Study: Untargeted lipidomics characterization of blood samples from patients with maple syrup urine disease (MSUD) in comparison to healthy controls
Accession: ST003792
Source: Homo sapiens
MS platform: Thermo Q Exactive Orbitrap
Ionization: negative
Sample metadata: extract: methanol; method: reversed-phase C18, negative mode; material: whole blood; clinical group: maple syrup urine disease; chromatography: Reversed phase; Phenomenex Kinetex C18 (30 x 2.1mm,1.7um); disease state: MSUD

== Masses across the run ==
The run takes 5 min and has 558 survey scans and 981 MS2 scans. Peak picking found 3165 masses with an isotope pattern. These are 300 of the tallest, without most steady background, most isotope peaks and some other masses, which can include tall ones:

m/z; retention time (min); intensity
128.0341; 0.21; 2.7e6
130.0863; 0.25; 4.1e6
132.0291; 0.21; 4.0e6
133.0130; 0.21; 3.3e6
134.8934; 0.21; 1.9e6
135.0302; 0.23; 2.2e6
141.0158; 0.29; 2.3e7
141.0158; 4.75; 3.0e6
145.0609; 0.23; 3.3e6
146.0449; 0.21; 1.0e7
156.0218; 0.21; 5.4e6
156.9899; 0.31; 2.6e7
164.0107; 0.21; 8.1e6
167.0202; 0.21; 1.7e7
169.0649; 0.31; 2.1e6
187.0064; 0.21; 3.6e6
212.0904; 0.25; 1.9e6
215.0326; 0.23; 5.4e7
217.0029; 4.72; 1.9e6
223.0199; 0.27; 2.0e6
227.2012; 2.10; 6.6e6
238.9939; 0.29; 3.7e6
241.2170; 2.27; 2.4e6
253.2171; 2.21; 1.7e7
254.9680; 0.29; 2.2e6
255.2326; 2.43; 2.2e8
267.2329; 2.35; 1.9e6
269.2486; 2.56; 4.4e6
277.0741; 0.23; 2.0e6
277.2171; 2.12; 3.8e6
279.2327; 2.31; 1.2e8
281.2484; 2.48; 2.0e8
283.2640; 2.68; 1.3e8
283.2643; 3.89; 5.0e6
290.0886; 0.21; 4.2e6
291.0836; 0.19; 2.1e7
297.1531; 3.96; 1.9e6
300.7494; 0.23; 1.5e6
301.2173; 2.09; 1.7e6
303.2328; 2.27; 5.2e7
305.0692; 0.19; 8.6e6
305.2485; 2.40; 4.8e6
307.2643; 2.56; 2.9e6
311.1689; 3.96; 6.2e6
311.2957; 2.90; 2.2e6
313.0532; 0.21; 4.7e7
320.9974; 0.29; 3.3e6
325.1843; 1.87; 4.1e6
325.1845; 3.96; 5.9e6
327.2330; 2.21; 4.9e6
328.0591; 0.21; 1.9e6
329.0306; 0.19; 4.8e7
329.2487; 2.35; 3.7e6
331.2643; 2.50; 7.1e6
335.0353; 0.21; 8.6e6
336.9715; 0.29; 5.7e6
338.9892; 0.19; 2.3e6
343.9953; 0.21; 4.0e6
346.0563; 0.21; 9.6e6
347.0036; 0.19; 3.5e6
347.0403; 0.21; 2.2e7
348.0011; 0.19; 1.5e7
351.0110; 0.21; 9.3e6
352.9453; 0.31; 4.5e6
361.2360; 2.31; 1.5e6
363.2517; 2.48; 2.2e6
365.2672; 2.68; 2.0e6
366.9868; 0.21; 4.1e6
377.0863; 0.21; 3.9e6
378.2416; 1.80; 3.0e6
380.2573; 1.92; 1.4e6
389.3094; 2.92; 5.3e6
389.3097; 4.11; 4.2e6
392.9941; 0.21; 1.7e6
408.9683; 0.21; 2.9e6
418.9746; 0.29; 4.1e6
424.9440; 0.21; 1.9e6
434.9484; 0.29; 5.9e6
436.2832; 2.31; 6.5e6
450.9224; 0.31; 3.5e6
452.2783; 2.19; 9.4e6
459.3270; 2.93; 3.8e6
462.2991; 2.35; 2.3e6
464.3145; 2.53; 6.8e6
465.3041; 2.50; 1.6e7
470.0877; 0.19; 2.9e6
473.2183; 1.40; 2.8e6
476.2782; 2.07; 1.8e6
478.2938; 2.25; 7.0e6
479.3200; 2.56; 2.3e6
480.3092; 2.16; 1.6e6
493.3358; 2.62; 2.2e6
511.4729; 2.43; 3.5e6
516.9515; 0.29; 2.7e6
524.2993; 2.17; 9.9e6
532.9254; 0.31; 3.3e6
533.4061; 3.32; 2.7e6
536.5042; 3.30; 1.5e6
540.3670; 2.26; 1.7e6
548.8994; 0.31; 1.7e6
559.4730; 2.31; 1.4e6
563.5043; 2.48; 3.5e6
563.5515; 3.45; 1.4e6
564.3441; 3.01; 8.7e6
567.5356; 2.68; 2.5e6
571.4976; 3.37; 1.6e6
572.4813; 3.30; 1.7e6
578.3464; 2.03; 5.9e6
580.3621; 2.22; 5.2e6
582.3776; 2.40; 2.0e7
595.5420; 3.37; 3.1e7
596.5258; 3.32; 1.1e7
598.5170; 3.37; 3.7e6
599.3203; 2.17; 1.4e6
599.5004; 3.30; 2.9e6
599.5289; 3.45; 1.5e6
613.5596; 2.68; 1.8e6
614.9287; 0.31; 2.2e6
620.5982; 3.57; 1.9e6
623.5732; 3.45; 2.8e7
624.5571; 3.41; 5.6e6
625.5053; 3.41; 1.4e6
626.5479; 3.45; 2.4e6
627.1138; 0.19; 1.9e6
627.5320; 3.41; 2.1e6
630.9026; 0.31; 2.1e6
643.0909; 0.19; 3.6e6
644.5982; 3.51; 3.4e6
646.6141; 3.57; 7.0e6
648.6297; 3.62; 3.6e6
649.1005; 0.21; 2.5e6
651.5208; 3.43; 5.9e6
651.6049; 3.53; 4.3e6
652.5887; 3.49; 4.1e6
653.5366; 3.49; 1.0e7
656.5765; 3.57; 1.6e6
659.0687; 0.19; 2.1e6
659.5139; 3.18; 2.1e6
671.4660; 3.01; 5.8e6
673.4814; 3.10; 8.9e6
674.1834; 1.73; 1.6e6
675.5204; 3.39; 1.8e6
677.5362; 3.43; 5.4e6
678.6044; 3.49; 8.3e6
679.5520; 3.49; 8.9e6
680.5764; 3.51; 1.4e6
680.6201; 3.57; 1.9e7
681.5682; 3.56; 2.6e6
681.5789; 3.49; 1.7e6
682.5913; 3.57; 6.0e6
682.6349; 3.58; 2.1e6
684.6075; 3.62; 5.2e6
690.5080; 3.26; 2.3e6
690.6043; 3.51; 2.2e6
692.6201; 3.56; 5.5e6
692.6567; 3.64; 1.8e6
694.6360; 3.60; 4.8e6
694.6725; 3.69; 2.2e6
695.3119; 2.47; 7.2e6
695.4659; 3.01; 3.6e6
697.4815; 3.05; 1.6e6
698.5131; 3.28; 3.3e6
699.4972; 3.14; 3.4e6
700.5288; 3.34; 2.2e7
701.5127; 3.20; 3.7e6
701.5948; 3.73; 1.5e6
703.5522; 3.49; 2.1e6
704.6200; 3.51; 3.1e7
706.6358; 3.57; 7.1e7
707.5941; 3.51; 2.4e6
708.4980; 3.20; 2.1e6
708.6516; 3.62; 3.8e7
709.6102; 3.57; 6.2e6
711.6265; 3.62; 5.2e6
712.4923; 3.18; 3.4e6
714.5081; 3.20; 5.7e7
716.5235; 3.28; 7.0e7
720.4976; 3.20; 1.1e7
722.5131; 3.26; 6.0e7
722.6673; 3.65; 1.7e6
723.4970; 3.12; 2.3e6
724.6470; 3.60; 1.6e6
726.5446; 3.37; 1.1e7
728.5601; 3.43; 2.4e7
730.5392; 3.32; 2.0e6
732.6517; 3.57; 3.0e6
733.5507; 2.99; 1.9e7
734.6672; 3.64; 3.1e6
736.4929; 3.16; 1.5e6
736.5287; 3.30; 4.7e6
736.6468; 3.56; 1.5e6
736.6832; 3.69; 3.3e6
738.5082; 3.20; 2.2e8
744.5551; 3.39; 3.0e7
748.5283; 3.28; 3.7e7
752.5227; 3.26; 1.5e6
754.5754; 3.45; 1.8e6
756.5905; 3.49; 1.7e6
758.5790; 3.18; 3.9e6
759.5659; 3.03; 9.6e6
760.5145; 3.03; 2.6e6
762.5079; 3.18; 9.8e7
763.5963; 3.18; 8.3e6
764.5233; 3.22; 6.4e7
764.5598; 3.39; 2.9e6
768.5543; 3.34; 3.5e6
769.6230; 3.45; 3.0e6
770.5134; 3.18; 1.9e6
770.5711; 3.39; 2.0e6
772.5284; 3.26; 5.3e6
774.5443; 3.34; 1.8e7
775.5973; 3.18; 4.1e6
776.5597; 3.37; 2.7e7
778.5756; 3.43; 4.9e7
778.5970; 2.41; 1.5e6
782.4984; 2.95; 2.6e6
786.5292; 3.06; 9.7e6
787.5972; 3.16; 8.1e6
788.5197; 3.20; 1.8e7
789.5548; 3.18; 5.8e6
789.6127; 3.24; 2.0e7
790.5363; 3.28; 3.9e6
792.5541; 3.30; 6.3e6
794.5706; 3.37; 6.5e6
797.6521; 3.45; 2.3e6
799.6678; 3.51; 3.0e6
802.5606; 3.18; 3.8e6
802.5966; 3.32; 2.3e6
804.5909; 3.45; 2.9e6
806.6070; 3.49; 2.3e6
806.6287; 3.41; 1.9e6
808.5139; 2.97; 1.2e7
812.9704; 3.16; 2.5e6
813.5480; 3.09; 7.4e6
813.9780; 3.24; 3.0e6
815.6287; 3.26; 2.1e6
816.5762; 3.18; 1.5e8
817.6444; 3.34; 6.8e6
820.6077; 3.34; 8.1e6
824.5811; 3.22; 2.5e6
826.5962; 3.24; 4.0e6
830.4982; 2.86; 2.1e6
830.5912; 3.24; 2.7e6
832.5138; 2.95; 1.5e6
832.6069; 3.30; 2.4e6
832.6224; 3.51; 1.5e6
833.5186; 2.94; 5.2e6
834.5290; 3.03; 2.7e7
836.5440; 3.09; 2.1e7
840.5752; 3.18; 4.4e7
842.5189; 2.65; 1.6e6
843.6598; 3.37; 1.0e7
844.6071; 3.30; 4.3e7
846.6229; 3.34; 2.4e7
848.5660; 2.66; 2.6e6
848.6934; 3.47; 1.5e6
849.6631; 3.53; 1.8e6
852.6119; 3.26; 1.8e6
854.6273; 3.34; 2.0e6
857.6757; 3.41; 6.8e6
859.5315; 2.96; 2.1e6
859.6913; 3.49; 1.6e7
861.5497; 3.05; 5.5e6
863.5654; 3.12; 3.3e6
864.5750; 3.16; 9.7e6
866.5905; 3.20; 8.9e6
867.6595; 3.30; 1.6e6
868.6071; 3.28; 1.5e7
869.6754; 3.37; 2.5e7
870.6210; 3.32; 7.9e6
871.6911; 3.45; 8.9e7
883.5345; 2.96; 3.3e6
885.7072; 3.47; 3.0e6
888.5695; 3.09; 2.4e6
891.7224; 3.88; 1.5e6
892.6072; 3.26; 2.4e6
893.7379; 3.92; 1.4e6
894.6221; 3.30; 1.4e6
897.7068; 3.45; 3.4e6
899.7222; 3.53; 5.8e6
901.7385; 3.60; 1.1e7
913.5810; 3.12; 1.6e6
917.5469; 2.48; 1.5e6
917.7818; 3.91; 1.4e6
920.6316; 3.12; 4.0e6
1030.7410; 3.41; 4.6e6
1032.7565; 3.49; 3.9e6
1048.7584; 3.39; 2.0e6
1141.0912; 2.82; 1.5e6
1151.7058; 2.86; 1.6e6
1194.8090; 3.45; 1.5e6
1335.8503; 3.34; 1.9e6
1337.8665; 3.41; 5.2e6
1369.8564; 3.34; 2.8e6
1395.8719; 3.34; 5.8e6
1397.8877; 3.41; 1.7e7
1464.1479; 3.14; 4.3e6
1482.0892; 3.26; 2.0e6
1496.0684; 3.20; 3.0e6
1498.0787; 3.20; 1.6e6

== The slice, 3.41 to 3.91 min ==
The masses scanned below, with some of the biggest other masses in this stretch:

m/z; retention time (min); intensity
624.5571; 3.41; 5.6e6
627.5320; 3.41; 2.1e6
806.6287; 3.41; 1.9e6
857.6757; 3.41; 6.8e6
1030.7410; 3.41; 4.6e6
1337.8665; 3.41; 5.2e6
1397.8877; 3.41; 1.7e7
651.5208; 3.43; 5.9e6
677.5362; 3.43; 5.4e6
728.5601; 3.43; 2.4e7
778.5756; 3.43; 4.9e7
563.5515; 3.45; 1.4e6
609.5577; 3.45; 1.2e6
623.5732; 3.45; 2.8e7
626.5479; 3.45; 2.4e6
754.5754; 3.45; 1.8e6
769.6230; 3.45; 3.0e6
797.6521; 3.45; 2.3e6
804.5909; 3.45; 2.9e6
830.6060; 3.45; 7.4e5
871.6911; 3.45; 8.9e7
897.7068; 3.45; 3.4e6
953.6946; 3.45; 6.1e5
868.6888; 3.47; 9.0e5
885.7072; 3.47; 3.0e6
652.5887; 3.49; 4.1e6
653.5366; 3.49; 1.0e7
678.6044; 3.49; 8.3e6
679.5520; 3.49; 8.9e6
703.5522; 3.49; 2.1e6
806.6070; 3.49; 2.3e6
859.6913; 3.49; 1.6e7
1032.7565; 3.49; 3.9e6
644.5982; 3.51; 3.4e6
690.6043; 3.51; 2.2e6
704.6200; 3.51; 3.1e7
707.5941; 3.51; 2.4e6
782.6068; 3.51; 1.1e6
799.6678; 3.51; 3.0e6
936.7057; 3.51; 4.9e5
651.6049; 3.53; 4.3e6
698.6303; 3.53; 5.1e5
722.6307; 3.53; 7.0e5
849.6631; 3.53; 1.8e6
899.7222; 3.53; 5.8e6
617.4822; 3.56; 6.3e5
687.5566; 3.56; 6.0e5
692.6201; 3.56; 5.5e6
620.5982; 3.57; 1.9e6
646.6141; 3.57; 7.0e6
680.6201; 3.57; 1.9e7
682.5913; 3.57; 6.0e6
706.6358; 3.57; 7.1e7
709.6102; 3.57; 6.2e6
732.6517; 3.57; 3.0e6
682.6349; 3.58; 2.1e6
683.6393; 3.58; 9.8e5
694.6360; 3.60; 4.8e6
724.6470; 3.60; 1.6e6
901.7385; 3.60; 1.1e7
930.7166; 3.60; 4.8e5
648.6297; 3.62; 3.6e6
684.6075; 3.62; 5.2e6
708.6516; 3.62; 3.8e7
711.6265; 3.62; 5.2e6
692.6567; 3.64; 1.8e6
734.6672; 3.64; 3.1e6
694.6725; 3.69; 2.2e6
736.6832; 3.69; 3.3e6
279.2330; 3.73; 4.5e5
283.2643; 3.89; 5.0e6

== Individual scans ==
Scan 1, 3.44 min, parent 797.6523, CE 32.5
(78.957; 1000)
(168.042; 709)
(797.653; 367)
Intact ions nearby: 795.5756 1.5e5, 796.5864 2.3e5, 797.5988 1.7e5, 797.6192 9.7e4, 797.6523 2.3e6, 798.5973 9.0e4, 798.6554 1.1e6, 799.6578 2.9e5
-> Ion formula probably C46H90N2O6P-. Another ion of the same compound would help confirm this.

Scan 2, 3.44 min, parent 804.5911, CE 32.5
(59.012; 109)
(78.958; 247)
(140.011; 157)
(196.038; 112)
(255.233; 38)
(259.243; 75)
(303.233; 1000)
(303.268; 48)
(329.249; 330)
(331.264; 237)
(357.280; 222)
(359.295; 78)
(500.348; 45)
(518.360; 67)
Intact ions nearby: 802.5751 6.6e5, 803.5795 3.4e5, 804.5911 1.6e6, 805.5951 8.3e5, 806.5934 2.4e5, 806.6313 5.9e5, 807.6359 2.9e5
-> Likely formula C47H84NO7P ([M-H]-, ion C47H83NO7P-).
Assigned peaks:
  518.360 C27H53NO6P-
  359.295 C24H39O2-
  357.280 C24H37O2-
  331.264 C22H35O2-
  329.249 C22H33O2-
  303.233 C20H31O2-
  259.243 C19H31-
  196.038 C5H11NO5P-
  140.011 C2H7NO4P-

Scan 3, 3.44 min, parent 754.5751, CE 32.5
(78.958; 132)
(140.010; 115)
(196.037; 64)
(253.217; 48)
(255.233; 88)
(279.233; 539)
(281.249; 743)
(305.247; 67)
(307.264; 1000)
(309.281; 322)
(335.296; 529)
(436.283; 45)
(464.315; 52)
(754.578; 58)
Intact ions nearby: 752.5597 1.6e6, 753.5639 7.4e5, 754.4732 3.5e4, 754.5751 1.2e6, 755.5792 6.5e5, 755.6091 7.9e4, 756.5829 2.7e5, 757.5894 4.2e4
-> Likely formula C43H82NO7P ([M-H]-, ion C43H81NO7P-). Class: Glycerophospholipids.
Assigned peaks:
  754.578 C43H81NO7P- (precursor)
  464.315 C23H47NO6P-
  436.283 C21H43NO6P-
  335.296 C22H39O2-
  307.264 C20H35O2-
  281.249 C18H33O2-
  279.233 C18H31O2-
  255.233 C16H31O2-
  253.217 C16H29O2-
  196.037 C5H11NO5P-
  140.010 C6H4O4-•

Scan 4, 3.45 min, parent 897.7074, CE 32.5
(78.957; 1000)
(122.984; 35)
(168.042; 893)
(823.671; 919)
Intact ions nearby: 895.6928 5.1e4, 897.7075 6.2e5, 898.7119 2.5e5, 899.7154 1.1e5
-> Ion formula probably C51H98N2O8P-.
Assigned peaks:
  823.671 C48H92N2O6P- (C3H6O2 lost)
  168.042 C4H11NO4P-

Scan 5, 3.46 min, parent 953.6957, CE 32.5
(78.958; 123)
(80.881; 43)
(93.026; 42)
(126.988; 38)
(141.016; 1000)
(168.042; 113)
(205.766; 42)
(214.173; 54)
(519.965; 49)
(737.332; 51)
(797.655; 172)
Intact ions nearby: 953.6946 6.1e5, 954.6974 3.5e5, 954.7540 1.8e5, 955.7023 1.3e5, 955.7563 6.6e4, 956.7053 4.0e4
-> The ion is C51H99N2NaO10P-. Another ion of the same compound would help confirm this.

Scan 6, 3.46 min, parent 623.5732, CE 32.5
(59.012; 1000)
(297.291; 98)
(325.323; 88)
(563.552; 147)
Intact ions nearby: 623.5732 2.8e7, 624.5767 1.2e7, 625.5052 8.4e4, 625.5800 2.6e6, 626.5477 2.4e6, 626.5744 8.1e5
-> Likely formula C36H72N2O2 ([M+CH3COO]-, ion C38H75N2O4-). Much of the strong signal is not assigned to this ion.

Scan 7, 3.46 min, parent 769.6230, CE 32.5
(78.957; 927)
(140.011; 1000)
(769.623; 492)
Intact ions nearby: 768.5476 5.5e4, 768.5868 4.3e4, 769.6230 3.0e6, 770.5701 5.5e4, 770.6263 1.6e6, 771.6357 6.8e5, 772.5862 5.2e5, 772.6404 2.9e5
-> Ion formula probably C44H86N2O6P-. A better scan would help confirm this.

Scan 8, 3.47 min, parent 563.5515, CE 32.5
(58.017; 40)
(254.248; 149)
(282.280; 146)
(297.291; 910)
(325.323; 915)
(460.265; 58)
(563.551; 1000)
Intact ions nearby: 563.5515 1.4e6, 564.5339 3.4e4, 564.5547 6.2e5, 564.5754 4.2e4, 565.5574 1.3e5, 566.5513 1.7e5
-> Comes out with scan 6, and the two masses fit one molecule, C36H72N2O2, as [M+CH3COO]- there and [M-H]- here. The ion is then C36H71N2O2-.
Assigned peaks:
  563.551 C36H71N2O2- (precursor)
  325.323 C20H41N2O-
  297.291 C18H37N2O-
  282.280 C18H36NO-
  254.248 C16H32NO-
Possible structures for C36H72N2O2 [M-H]- (probability):
  0.46 N-[2-(hexadecanoylamino)ethyl]octadecanamide, CCCCCCCCCCCCCCCCCC(=O)NCCNC(=O)CCCCCCCCCCCCCCC
  0.54 none of these

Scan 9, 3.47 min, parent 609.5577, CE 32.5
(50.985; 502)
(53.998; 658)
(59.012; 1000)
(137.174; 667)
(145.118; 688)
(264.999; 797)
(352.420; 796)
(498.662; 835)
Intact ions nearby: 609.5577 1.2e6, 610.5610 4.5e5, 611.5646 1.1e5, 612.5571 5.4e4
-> Comes out with scan 6, and together they fit one molecule, C36H72N2O2, as [M+CH3COO]- there and [M+HCOO]- here. So this ion is probably C37H73N2O4-.

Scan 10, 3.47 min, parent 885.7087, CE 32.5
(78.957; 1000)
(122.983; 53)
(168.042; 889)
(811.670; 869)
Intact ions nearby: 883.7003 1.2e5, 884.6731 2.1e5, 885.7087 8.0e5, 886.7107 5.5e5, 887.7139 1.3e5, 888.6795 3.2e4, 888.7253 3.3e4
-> The ion is C50H98N2O8P-.
Assigned peaks:
  811.670 C47H92N2O6P- (C3H6O2 lost)
  168.042 C4H11NO4P-

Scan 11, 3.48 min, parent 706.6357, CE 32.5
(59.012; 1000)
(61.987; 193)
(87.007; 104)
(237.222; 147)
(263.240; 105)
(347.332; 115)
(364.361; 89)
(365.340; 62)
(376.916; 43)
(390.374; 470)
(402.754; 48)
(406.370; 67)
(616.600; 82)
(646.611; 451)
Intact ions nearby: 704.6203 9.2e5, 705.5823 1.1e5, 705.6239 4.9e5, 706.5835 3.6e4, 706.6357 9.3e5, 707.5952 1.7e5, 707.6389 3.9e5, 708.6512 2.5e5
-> Ion formula probably C44H84NO5-. Another ion of the same compound would help confirm this. Much of the strong signal is not assigned to this ion.

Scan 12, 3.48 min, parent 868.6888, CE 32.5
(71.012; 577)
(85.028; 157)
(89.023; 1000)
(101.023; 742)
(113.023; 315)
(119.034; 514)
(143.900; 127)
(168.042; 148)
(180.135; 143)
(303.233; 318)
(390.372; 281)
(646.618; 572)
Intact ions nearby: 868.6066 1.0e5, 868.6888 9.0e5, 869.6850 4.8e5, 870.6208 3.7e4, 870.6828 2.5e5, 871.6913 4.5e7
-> The ion is C50H94NO10-. A better scan would help confirm this.

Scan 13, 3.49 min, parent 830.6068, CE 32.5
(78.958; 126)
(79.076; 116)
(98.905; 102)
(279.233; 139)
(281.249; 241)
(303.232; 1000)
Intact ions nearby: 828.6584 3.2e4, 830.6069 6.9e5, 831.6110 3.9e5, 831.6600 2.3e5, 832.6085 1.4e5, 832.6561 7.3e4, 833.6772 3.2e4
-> A weak lead: PE O-44:7, C49H86NO7P, [M-H]-.
Assigned peaks:
  303.232 C20H31O2-
  281.249 C18H33O2-
  279.233 C18H31O2-

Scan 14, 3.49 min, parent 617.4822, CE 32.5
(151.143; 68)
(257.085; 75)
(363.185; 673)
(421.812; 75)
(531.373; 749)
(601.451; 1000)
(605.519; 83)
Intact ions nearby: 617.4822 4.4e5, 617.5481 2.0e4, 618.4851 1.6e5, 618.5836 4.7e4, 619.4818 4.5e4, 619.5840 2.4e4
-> Ranked ion formulas (unconfirmed): C35H69O6S- 0.25.

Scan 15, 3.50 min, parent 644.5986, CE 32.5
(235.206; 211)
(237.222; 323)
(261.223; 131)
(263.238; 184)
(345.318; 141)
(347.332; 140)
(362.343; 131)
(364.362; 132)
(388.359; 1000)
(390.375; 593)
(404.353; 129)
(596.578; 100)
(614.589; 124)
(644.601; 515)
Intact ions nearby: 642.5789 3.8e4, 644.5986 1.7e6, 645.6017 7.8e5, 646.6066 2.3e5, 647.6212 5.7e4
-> The ion is C42H78NO3-.
Assigned peaks:
  644.601 C42H78NO3- (precursor)
  614.589 C41H76NO2- (CH2O lost)
  596.578 C41H74NO- (CH4O2 lost)
  404.353 C26H46NO2-
  390.375 C26H48NO-
  388.359 C26H46NO-
  362.343 C24H44NO-
  347.332 C24H43O-
  263.238 C18H31O-
  261.223 C18H29O-
  237.222 C16H29O-
  235.206 C16H27O-

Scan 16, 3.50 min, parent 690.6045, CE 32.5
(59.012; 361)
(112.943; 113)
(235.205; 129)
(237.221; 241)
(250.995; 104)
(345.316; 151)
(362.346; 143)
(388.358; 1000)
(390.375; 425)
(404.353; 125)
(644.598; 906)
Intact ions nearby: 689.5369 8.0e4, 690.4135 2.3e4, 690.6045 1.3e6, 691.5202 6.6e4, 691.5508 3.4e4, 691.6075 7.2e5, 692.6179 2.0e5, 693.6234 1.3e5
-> Appears at about the same time as scan 15, and the two masses fit one molecule, C42H79NO3, as [M-H]- there and [M+HCOO]- here. So this ion is probably C43H80NO5-.
Assigned peaks:
  644.598 C42H78NO3- (CH2O2 lost)
  404.353 C26H46NO2-
  388.358 C26H46NO-
  345.316 C24H41O-
  237.221 C16H29O-

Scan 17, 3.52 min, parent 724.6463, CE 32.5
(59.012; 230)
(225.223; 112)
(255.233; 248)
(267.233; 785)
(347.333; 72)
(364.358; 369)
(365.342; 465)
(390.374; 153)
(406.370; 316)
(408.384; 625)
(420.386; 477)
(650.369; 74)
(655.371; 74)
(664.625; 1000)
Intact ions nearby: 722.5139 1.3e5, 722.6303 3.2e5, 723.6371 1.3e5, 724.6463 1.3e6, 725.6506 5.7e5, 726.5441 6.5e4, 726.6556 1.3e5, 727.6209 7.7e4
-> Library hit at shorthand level: Cer 42:1;O3 | C42H83NO4 | [M+CH3COO]-. Only the total of carbons and double bonds is known.
Assigned peaks:
  664.625 C42H82NO4- (C2H4O2 lost)
  408.384 C26H50NO2-
  390.374 C26H48NO-
  365.342 C24H45O2-
  364.358 C24H46NO-
  267.233 C17H31O2-
  255.233 C16H31O2-
  225.223 C15H29O-

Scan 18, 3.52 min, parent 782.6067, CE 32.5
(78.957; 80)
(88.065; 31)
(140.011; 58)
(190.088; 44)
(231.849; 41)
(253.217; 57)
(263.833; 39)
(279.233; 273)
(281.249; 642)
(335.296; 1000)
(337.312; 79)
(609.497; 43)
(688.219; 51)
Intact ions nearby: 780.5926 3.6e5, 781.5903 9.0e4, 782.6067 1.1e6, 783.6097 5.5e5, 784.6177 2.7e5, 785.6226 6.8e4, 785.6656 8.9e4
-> Likely formula C45H86NO7P ([M-H]-, ion C45H85NO7P-). Class: Glycerophospholipids.
Assigned peaks:
  335.296 C22H39O2-
  281.249 C18H33O2-
  279.233 C18H31O2-
  253.217 C16H29O2-
  140.011 C2H7NO4P-

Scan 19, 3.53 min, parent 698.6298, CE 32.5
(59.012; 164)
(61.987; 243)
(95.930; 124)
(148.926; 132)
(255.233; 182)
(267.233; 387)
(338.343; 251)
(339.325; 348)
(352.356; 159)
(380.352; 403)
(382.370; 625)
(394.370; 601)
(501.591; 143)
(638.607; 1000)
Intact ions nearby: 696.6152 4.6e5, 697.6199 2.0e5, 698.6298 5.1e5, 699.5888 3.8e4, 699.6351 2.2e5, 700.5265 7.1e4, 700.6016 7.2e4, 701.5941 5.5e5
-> The ion is C42H84NO6-.
Assigned peaks:
  638.607 C40H80NO4- (C2H4O2 lost)
  394.370 C25H48NO2-
  380.352 C24H46NO2-
  338.343 C22H44NO-
  267.233 C17H31O2-
  255.233 C16H31O2-

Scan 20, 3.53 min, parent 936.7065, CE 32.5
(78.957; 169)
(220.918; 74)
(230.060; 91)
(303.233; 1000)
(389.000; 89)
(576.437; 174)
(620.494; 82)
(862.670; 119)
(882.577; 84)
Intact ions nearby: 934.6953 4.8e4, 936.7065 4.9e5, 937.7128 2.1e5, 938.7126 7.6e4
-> The ion is C54H99NO9P-.
Assigned peaks:
  862.670 C51H93NO7P- (C3H6O2 lost)
  576.437 C35H60O6-•
  303.233 C20H31O2-

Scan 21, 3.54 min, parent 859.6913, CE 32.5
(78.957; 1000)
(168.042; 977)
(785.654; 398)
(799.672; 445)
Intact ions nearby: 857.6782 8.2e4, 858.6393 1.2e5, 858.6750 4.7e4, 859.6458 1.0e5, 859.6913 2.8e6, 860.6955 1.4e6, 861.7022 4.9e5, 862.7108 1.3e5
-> sphingomyelin; SM 42:1;O2; C47H95N2O6P; [M+HCOO]-. Sum composition; the individual chains are not resolved.
Assigned peaks:
  785.654 C45H90N2O6P- (C3H6O2 lost)
  168.042 C4H11NO4P-

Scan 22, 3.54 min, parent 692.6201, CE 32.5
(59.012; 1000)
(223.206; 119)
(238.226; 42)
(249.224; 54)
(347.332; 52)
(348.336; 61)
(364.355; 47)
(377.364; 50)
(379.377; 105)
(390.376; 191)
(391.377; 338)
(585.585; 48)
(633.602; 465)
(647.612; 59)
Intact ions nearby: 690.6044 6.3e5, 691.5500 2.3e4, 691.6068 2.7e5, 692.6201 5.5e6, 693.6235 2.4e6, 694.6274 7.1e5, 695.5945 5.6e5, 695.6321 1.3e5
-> Elutes with scan 11, and together they fit one molecule, C42H81NO3, as [M+CH3COO]- there and [M+HCOO]- here. The ion is then C43H82NO5-.

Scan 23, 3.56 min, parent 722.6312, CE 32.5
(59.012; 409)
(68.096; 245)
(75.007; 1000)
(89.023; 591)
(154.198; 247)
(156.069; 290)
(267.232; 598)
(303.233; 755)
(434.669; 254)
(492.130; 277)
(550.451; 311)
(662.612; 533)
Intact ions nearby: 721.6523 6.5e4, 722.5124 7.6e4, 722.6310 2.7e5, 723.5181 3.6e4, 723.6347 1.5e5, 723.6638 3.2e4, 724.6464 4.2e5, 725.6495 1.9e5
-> Ion formula probably C44H84NO6-. Another ion of the same compound would help confirm this.

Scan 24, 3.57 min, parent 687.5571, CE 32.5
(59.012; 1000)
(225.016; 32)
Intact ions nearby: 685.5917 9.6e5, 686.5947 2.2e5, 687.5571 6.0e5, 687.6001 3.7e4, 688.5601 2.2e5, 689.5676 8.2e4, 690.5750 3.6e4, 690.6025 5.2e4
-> Ion formula probably C43H75O6-. Much of the strong signal is not assigned to this ion.

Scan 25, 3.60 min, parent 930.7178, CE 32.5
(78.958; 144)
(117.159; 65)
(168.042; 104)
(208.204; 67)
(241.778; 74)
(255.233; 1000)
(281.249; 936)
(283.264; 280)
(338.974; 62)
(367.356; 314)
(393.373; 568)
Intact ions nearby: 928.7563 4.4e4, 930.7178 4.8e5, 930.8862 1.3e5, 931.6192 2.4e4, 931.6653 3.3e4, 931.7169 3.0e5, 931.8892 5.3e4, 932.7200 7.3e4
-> Likely formula C50H98NO8P ([M+CH3COO]-, ion C52H101NO10P-).
Assigned peaks:
  393.373 C26H49O2-
  283.264 C18H35O2-
  281.249 C18H33O2-
  255.233 C16H31O2-
  168.042 C4H11NO4P-

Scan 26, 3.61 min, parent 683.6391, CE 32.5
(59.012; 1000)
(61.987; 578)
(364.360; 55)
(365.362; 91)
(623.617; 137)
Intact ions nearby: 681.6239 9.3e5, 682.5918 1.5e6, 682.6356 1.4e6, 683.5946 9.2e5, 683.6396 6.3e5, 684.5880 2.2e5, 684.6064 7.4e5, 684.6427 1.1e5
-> The ion is C42H84NO5-. What was isolated is the M+1 isotope of that ion. The spectrum may be mixed.

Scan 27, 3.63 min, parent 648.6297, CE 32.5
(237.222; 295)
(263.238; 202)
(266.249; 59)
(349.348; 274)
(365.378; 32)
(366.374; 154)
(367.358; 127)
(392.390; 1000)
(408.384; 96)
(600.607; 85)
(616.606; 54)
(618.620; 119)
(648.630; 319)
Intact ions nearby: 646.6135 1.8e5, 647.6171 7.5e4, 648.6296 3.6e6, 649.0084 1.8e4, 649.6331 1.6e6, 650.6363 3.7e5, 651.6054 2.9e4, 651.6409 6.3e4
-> C42H83NO3, seen as [M-H]-: Cer 42:1;O2. Only the total of carbons and double bonds is known.
Assigned peaks:
  648.630 C42H82NO3- (precursor)
  600.607 C41H78NO- (CH4O2 lost)
  408.384 C26H50NO2-
  392.390 C26H50NO-
  367.358 C24H47O2-
  366.374 C24H48NO-
  349.348 C24H45O-
  266.249 C17H32NO-
  263.238 C18H31O-
  237.222 C16H29O-

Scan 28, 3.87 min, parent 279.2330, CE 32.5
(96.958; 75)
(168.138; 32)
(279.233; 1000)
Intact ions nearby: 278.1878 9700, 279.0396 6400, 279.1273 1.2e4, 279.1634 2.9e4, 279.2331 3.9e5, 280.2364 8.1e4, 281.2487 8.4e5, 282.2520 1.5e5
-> Ion formula probably C18H31O2-. A better scan would help confirm this.

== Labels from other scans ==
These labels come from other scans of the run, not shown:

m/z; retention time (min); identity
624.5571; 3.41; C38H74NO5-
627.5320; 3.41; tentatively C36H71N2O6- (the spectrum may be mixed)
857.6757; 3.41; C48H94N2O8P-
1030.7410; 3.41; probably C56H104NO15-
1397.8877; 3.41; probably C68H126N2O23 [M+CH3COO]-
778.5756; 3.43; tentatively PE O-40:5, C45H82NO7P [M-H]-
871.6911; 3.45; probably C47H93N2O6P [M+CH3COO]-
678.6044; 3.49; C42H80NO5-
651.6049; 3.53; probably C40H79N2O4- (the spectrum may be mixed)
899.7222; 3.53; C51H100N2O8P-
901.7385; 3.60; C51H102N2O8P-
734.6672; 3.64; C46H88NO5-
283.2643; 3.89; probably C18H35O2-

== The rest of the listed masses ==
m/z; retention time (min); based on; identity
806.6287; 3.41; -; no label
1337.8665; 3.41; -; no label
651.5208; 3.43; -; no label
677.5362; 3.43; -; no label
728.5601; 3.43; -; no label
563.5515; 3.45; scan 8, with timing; probably [M-H]- of the molecule that gives 623.5732 (C36H72N2O2)
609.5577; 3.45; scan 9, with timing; probably [M+HCOO]- of the molecule that gives 623.5732 (C36H72N2O2)
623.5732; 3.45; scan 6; probably C36H72N2O2 [M+CH3COO]- (the spectrum may be mixed)
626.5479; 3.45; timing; probably [M+NO3]- of the molecule that gives 623.5732 (C36H72N2O2)
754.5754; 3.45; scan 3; probably C43H82NO7P [M-H]-
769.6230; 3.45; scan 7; tentatively C44H86N2O6P-
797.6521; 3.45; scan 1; tentatively C46H90N2O6P-
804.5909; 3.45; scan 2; probably C47H84NO7P [M-H]-
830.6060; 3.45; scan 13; tentatively PE O-44:7, C49H86NO7P [M-H]-
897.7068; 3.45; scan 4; tentatively C51H98N2O8P-
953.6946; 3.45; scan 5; probably C51H99N2NaO10P-
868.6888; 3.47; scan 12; probably C50H94NO10-
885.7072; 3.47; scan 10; C50H98N2O8P-
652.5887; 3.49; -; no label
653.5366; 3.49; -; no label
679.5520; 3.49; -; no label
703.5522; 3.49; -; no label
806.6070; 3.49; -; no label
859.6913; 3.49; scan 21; SM 42:1;O2, C47H95N2O6P [M+HCOO]-
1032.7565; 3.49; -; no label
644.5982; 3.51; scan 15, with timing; probably [M-H]- of the molecule that gives 690.6043 (C42H79NO3)
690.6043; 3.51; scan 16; C43H80NO5-, which with 644.5982, 704.6200 and 707.5941 fits [M+HCOO]- of C42H79NO3
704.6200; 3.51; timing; probably [M+CH3COO]- of the molecule that gives 690.6043 (C42H79NO3)
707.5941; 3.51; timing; probably [M+NO3]- of the molecule that gives 690.6043 (C42H79NO3)
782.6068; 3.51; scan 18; probably C45H86NO7P [M-H]-
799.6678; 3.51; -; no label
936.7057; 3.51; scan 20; C54H99NO9P-
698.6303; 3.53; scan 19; C42H84NO6-
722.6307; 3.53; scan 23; tentatively C44H84NO6-
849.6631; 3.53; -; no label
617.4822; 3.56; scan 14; no label
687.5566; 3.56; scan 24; tentatively C43H75O6- (the spectrum may be mixed)
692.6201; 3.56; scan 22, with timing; probably [M+HCOO]- of the molecule that gives 706.6358 (tentatively C42H81NO3)
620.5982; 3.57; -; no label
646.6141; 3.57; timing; probably [M-H]- of the molecule that gives 706.6358 (tentatively C42H81NO3)
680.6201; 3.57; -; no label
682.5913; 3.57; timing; probably [M+Cl]- of the molecule that gives 706.6358 (tentatively C42H81NO3)
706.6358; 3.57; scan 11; tentatively C44H84NO5- (the spectrum may be mixed), which with 646.6141, 692.6201, 682.5913 and 709.6102 fits [M+CH3COO]- of C42H81NO3
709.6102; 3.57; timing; probably [M+NO3]- of the molecule that gives 706.6358 (tentatively C42H81NO3)
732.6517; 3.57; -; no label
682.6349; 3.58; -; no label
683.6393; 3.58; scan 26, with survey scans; probably an isotope peak of 682.6349
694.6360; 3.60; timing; probably [M+HCOO]- of the molecule that gives 648.6297 (putatively Cer 42:1;O2)
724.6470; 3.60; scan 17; putatively Cer 42:1;O3, C42H83NO4 [M+CH3COO]-
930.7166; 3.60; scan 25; probably C50H98NO8P [M+CH3COO]-
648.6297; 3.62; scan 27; putatively Cer 42:1;O2, C42H83NO3 [M-H]-
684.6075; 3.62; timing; probably [M+Cl]- of the molecule that gives 648.6297 (putatively Cer 42:1;O2)
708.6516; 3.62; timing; probably [M+CH3COO]- of the molecule that gives 648.6297 (putatively Cer 42:1;O2)
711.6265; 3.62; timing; probably [M+NO3]- of the molecule that gives 648.6297 (putatively Cer 42:1;O2)
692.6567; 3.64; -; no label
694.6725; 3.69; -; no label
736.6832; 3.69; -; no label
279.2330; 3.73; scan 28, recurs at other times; tentatively C18H31O2- (perhaps background, or a peak's tail)

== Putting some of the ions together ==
- At 3.45 min, 4 masses probably come from one molecule, C36H72N2O2: 623.5732 [M+CH3COO]-, 563.5515 [M-H]-, 609.5577 [M+HCOO]- and 626.5479 [M+NO3]-.
- At 3.51 min, 4 masses probably come from one molecule, C42H79NO3: 690.6043 [M+HCOO]-, 644.5982 [M-H]-, 704.6200 [M+CH3COO]- and 707.5941 [M+NO3]-.
- At 3.57 min, 5 masses probably come from one molecule, C42H81NO3: 706.6358 [M+CH3COO]-, 646.6141 [M-H]-, 692.6201 [M+HCOO]-, 682.5913 [M+Cl]- and 709.6102 [M+NO3]-.
- At 3.62 min, 5 masses probably come from one molecule, putatively Cer 42:1;O2 (C42H83NO3): 648.6297 [M-H]-, 694.6360 [M+HCOO]-, 708.6516 [M+CH3COO]-, 684.6075 [M+Cl]- and 711.6265 [M+NO3]-.